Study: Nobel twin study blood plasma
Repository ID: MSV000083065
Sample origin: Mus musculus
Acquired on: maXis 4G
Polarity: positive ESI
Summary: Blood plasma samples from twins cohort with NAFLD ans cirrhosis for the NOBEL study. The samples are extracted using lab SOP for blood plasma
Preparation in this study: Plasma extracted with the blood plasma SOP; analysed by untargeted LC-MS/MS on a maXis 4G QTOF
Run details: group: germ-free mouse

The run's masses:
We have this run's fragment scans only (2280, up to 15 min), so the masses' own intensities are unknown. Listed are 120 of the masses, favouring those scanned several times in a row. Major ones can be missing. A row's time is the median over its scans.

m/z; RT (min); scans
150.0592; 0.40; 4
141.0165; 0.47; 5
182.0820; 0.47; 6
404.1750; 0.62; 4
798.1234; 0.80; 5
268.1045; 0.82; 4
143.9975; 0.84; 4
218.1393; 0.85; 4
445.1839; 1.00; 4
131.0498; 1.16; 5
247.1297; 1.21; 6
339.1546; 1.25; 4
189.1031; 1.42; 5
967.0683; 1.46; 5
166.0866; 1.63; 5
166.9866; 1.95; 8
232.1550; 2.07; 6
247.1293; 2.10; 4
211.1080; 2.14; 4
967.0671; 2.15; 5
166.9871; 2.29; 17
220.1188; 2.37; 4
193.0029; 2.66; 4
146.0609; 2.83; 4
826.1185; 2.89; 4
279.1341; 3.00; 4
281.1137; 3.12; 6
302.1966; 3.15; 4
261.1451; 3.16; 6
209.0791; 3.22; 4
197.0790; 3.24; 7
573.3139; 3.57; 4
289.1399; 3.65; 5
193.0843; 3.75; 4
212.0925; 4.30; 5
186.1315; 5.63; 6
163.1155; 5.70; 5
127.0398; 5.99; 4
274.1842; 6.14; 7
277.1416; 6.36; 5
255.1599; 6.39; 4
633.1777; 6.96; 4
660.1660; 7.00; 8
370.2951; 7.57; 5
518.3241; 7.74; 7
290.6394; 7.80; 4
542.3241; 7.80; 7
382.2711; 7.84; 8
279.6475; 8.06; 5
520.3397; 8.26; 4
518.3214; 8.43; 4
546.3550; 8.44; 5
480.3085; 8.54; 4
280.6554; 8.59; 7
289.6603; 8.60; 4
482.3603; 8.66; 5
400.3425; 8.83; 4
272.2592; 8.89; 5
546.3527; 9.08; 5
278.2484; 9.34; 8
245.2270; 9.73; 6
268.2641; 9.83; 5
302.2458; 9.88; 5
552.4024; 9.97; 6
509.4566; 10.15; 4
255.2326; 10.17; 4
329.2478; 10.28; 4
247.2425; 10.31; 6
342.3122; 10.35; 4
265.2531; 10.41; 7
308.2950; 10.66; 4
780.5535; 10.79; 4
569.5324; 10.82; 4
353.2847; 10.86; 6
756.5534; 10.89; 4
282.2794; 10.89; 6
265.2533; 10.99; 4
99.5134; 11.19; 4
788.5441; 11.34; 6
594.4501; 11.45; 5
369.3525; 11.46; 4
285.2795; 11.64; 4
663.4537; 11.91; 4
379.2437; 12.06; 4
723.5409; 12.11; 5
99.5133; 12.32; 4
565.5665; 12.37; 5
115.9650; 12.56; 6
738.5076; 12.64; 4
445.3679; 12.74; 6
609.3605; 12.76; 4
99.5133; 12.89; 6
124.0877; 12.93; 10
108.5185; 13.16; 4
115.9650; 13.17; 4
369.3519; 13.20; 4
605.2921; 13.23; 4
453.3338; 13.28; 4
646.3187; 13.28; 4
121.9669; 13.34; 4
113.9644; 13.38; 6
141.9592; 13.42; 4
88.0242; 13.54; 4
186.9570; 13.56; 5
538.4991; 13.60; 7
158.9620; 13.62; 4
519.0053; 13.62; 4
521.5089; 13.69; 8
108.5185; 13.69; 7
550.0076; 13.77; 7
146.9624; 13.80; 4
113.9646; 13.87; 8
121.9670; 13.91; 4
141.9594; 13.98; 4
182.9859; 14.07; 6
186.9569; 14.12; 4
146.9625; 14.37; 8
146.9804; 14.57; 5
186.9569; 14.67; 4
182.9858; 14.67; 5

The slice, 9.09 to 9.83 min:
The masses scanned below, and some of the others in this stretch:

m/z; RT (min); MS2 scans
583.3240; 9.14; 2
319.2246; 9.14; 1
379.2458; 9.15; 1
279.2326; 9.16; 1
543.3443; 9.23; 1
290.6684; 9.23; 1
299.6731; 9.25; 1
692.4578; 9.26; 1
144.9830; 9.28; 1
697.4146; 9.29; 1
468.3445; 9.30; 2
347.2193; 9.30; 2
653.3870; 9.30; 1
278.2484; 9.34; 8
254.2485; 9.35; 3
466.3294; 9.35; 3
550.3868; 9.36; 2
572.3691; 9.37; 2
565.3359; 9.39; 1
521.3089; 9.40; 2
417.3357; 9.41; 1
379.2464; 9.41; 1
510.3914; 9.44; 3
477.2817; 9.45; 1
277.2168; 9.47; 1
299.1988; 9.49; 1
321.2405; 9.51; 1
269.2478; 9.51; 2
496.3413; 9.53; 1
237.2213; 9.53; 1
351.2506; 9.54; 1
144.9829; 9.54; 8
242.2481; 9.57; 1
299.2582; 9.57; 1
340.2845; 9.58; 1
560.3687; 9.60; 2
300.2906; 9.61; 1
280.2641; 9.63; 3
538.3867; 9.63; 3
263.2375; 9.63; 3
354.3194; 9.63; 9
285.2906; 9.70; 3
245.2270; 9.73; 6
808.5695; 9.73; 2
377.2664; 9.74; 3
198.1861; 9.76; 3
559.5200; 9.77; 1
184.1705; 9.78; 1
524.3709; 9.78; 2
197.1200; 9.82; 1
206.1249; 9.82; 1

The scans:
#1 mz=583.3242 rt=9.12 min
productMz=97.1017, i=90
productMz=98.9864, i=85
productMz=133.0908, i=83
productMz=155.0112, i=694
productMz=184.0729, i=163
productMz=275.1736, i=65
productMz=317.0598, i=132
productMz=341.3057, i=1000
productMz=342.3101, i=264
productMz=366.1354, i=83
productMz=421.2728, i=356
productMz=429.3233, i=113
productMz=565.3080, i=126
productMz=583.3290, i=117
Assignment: Tentatively the lipid LPI 18:0 (C27H53O12P, [M+H-H2O]+). Confidence 0.58.
Peaks: 97.1017: C7H13+; 155.0112: C3H8O5P+; 341.3057: C21H41O3+; 421.2728: C21H42O6P+; 429.3233: C24H45O6+; 583.3290: C27H52O11P+ precursor

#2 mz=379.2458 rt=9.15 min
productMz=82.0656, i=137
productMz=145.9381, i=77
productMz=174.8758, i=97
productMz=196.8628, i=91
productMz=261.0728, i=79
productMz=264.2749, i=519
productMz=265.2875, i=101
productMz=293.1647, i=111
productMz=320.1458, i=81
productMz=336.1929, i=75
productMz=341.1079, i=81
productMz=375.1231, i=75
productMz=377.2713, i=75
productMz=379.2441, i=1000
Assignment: By mass alone: 82.0656 C5H8N+.

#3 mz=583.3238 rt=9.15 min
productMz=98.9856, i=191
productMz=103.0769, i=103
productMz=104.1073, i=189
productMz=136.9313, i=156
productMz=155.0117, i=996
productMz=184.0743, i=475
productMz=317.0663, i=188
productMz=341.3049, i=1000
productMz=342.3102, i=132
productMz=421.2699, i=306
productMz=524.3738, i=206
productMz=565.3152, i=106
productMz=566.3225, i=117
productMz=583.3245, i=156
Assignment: Neutral losses: H2O to 565.3152. By mass alone: 104.1073 C5H14NO+.

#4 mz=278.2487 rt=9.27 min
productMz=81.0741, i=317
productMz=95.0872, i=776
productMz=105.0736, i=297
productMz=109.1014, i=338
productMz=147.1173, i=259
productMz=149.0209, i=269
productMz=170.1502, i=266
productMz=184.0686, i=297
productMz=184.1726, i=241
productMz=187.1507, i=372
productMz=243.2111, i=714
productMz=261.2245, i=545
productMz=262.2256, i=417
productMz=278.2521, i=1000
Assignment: Neutral losses: NH3 to 261.2245. By mass alone: 147.1173 C11H15+, 109.1014 C8H13+.

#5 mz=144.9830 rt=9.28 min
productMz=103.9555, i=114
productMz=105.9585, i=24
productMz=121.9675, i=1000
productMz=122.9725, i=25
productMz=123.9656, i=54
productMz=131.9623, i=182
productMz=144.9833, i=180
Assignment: Ion formula probably C5H2N2NaS+. This spectrum alone may not be enough to confirm it. Much of the strong signal is not assigned to this ion.

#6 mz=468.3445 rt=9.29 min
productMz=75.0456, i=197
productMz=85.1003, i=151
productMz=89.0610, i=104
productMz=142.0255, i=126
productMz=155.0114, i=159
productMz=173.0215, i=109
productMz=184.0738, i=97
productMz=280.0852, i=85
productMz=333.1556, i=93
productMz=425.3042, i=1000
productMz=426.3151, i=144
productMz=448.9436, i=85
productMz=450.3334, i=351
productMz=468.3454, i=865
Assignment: Ion formula probably C23H51NO6P+. Confidence 0.80.
Peaks: 155.0114: C3H8O5P+; 173.0215: C3H10O6P+; 184.0738: C5H15NO4P+; 425.3042: C21H46O6P+; 468.3454: C23H51NO6P+ precursor

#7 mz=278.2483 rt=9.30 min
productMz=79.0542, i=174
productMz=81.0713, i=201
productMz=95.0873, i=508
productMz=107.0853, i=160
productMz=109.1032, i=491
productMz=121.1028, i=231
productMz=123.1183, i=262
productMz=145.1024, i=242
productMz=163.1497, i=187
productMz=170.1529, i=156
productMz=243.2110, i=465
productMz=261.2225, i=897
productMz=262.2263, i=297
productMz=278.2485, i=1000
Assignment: The ion is C18H32NO+. This scan alone may not settle the call.

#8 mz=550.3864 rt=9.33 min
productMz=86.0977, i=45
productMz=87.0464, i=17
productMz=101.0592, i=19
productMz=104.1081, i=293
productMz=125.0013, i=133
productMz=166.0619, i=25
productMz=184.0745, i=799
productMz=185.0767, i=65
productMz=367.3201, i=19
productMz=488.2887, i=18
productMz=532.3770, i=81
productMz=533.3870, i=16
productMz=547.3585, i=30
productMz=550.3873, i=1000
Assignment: lysophosphatidylcholine; LPC 20:1; C28H56NO7P; [M+H]+.
Peaks: 86.0977: C5H12N+; 104.1081: C5H14NO+; 125.0013: C2H6O4P+; 184.0745: C5H15NO4P+; 532.3770: C28H55NO6P+; 550.3873: C28H57NO7P+ precursor

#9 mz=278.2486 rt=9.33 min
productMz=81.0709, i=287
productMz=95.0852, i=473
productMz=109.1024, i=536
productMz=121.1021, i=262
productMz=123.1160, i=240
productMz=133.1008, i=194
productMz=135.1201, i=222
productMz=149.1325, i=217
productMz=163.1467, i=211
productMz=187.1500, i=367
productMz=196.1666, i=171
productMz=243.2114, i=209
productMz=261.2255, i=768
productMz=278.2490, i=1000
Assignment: Ion formula probably C18H32NO+.

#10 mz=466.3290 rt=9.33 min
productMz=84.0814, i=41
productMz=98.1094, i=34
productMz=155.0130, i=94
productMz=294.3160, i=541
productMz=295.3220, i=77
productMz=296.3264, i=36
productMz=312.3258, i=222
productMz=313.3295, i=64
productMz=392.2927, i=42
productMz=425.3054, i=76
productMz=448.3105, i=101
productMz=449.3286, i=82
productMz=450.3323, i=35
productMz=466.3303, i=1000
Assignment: Likely the lipid LPE O-18:1 (C23H48NO6P, [M+H]+). Confidence 0.74.
Peaks: 84.0814: C5H10N+; 294.3160: C20H40N+; 425.3054: C21H46O6P+; 466.3303: C23H49NO6P+ precursor

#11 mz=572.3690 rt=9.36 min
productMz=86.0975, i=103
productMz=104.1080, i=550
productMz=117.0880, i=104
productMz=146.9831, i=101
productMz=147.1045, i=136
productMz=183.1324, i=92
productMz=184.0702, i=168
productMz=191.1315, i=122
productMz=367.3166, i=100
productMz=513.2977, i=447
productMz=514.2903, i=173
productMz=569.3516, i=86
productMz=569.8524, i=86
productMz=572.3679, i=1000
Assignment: Elutes with scan 8, and together they fit one molecule, C28H56NO7P, as [M+H]+ there and [M+Na]+ here. From this scan alone: Neutral losses: C3H9N to 513.2977. By mass alone: 104.1080 C5H14NO+, 86.0975 C5H12N+.

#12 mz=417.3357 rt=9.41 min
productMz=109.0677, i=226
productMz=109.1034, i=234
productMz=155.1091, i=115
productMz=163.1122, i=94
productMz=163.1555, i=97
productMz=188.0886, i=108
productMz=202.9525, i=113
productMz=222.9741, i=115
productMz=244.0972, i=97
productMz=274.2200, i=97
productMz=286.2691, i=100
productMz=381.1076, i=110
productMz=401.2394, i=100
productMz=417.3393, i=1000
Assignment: Ion formula probably C27H45O3+. Much of the strong signal is not assigned to this ion.

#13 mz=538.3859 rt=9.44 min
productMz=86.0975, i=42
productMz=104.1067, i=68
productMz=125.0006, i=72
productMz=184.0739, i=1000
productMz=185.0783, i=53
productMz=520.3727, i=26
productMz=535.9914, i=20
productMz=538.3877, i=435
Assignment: Lipid: LPC 19:0 (C27H56NO7P, [M+H]+).
Peaks: 86.0975: C5H12N+; 104.1067: C5H14NO+; 125.0006: C2H6O4P+; 184.0739: C5H15NO4P+; 538.3877: C27H57NO7P+ precursor

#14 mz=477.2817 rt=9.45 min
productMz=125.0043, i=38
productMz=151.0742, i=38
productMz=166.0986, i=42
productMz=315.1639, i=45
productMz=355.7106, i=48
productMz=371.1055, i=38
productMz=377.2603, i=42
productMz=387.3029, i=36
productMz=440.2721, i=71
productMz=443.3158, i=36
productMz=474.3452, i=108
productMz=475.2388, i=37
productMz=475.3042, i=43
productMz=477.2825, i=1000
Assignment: By mass alone: 166.0986 C8H12N3O+.

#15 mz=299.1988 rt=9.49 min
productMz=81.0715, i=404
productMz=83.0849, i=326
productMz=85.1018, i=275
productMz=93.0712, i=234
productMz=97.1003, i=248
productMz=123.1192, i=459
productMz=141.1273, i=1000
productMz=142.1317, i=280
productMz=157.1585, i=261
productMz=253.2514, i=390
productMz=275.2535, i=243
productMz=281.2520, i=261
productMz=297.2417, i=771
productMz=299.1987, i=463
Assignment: By mass alone: 85.1018 C6H13+.

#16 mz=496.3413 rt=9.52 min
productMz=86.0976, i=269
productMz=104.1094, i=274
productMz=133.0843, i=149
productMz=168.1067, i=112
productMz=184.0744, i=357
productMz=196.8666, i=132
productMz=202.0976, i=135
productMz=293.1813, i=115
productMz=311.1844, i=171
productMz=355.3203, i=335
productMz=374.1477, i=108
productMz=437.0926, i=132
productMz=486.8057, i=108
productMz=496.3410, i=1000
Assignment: The ion is C24H51NO7P+. This scan alone may not settle the call.

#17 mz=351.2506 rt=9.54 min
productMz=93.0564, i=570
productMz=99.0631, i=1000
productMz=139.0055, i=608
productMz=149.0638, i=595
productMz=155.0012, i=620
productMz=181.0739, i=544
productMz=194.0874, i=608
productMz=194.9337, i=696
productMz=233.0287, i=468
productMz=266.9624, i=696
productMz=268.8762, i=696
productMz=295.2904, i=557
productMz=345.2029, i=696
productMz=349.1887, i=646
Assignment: No annotation.

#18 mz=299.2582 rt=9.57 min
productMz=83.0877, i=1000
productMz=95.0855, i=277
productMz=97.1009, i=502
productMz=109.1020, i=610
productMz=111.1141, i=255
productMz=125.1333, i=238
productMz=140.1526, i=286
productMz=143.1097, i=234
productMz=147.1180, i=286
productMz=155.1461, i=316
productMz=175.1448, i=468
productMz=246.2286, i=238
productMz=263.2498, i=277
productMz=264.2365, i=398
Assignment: Likely formula C18H34O3 ([M+H]+, ion C18H35O3+). Much of the strong signal is not assigned to this ion.

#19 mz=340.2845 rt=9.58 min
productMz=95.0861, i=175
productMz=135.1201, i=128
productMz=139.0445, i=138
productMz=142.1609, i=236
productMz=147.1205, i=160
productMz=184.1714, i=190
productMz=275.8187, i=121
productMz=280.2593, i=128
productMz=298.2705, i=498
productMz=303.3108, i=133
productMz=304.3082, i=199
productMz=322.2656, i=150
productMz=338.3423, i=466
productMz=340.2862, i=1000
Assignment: Ion formula probably C20H38NO3+. Much of the strong signal is not assigned to this ion.

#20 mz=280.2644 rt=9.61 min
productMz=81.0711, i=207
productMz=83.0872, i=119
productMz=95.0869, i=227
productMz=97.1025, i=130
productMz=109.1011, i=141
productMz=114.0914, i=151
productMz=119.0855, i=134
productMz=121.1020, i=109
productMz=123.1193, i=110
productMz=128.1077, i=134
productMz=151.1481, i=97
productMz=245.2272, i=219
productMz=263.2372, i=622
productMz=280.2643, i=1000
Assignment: Ion formula probably C18H34NO+. Confidence 0.66.
Peaks: 81.0711: C6H9+; 95.0869: C7H11+; 97.1025: C7H13+; 109.1011: C8H13+; 114.0914: C6H12NO+; 119.0855: C9H11+; 121.1020: C9H13+; 128.1077: C7H14NO+; 151.1481: C11H19+; 245.2272: C18H29+; 280.2643: C18H34NO+ precursor

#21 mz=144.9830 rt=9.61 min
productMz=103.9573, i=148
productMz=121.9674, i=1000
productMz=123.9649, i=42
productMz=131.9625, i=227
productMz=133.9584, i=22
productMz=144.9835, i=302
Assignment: Likely inorganic or metal-containing ion. Confidence 0.80.

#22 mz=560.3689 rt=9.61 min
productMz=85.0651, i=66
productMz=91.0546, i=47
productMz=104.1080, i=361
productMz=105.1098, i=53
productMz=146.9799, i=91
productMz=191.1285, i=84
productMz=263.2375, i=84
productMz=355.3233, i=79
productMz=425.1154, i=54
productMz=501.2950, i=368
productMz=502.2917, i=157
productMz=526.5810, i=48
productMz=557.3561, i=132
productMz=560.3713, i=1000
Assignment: Elutes with scan 13, and together they fit one molecule, C27H56NO7P, as [M+H]+ there and [M+Na]+ here. That would make the ion C27H56NNaO7P+.
Peaks: 85.0651: C5H9O+; 91.0546: C7H7+; 104.1080: C5H14NO+; 191.1285: C9H19O4+; 263.2375: C18H31O+; 355.3233: C22H43O3+; 502.2917: C23H46NNaO7P+; 560.3713: C27H56NNaO7P+ precursor

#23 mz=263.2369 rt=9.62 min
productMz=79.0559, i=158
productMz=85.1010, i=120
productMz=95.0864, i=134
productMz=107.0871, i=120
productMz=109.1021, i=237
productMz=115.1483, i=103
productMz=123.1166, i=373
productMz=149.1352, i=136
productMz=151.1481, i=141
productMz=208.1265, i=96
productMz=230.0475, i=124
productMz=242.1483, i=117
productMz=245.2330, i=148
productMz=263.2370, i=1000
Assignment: The ion is C18H31O+.

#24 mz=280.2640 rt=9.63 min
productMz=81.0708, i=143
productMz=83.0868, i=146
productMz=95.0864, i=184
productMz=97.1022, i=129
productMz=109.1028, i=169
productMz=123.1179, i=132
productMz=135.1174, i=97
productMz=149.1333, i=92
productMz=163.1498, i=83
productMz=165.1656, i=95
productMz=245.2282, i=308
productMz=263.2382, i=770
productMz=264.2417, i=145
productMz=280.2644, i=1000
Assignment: Likely the lipid FA 18:2 amide (C18H33NO, [M+H]+). Confidence 0.90.
Peaks: 81.0708: C6H9+; 83.0868: C6H11+; 95.0864: C7H11+; 97.1022: C7H13+; 109.1028: C8H13+; 123.1179: C9H15+; 135.1174: C10H15+; 149.1333: C11H17+; 163.1498: C12H19+; 165.1656: C12H21+; 245.2282: C18H29+; 263.2382: C18H31O+; 280.2644: C18H34NO+ precursor

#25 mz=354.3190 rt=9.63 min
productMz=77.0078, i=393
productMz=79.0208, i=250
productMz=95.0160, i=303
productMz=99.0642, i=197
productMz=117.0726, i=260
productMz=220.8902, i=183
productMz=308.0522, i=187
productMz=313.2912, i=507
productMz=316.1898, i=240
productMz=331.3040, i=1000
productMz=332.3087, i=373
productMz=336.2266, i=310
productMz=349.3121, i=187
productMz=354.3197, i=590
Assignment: Unassigned.

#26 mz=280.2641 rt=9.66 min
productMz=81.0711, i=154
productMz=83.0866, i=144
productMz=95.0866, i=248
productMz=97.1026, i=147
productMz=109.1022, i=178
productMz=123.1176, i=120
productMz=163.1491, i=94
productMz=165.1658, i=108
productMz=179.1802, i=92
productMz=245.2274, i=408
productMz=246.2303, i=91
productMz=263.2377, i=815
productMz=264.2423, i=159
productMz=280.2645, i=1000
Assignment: Tentatively the lipid FA 18:2 amide (C18H33NO, [M+H]+). Confidence 0.56.
Peaks: 81.0711: C6H9+; 83.0866: C6H11+; 95.0866: C7H11+; 97.1026: C7H13+; 109.1022: C8H13+; 123.1176: C9H15+; 163.1491: C12H19+; 179.1802: C13H23+; 245.2274: C18H29+; 263.2377: C18H31O+; 280.2645: C18H34NO+ precursor

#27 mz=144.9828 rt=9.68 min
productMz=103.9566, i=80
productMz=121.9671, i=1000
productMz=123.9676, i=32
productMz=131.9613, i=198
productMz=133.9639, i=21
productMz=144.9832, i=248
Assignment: Ion formula probably C5H2N2NaS+. This spectrum alone may not be enough to confirm it. Much of the strong signal is not assigned to this ion.

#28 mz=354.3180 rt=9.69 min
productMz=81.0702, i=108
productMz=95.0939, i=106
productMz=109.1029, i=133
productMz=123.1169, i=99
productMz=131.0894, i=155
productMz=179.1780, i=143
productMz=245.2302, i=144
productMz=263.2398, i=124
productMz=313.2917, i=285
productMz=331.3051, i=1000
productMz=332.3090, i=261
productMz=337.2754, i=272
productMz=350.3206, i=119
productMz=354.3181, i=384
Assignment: By mass alone: 123.1169 C9H15+, 81.0702 C6H9+.

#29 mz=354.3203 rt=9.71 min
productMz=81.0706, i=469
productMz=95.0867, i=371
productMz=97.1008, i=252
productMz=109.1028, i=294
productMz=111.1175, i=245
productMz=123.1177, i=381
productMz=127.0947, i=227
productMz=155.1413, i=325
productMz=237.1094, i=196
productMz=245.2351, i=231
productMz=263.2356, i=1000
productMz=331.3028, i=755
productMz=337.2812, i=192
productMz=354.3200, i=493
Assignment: By mass alone: 123.1177 C9H15+, 111.1175 C8H15+, 95.0867 C7H11+, 81.0706 C6H9+.

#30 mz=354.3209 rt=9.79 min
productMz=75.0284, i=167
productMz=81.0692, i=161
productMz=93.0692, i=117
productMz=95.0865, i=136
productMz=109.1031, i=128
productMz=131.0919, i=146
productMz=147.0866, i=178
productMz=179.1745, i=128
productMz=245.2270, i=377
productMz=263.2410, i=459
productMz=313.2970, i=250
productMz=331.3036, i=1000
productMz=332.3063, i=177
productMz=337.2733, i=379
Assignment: By mass alone: 95.0865 C7H11+.

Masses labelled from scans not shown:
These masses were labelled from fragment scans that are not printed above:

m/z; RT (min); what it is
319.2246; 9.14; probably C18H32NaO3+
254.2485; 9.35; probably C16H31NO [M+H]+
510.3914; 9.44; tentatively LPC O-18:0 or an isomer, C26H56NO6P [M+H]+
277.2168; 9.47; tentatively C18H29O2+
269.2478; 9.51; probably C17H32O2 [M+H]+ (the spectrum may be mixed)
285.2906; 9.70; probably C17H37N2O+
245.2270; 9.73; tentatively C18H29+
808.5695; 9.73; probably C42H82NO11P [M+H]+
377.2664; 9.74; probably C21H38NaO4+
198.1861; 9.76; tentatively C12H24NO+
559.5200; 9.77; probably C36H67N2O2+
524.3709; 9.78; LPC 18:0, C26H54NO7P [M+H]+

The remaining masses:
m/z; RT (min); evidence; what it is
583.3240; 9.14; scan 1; tentatively LPI 18:0, C27H53O12P [M+H-H2O]+
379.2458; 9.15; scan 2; no label
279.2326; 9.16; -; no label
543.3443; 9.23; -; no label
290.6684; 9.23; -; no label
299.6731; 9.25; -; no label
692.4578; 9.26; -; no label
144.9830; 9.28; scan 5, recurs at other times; tentatively C5H2N2NaS+ (the spectrum may be mixed) (perhaps background, or a peak's tail)
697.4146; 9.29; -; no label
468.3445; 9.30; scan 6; tentatively C23H51NO6P+
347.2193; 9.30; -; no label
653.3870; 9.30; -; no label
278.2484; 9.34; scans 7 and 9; probably C18H32NO+
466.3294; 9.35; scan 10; likely LPE O-18:1, C23H48NO6P [M+H]+
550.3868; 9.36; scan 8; LPC 20:1, C28H56NO7P [M+H]+
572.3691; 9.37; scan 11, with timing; probably [M+Na]+ of the molecule that gives 550.3868 (LPC 20:1)
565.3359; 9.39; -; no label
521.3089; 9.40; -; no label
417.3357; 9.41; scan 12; tentatively C27H45O3+ (the spectrum may be mixed)
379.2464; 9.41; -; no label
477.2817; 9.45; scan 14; no label
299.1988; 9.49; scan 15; no label
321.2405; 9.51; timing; probably [M+Na]+ of the molecule that gives 299.2582 (C18H34O3)
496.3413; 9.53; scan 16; probably C24H51NO7P+
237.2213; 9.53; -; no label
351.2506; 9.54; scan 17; no label
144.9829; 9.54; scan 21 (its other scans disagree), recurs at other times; probably an inorganic or metal-containing ion (perhaps background, or a peak's tail)
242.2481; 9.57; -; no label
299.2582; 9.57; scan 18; probably C18H34O3 [M+H]+ (the spectrum may be mixed)
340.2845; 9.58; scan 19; tentatively C20H38NO3+ (the spectrum may be mixed)
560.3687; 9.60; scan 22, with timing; probably [M+Na]+ of the molecule that gives 538.3867 (LPC 19:0)
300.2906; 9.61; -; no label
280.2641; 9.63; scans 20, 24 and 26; likely FA 18:2 amide, C18H33NO [M+H]+
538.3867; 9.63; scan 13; LPC 19:0, C27H56NO7P [M+H]+
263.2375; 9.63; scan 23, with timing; probably [M+H-NH3]+ of the molecule that gives 280.2641 (likely FA 18:2 amide)
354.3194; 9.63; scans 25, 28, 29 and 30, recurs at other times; no label (perhaps background, or a peak's tail)
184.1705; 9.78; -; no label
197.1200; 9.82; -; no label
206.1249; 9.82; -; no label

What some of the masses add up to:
- At 9.36 min, 2 masses probably come from one molecule, LPC 20:1 (C28H56NO7P): 550.3868 [M+H]+ and 572.3691 [M+Na]+.
- At 9.57 min, 2 masses probably come from one molecule, C18H34O3: 299.2582 [M+H]+ and 321.2405 [M+Na]+.
- At 9.63 min, 2 masses probably come from one molecule, likely FA 18:2 amide (C18H33NO): 280.2641 [M+H]+ and 263.2375 [M+H-NH3]+.
- At 9.63 min, 2 masses probably come from one molecule, LPC 19:0 (C27H56NO7P): 538.3867 [M+H]+ and 560.3687 [M+Na]+.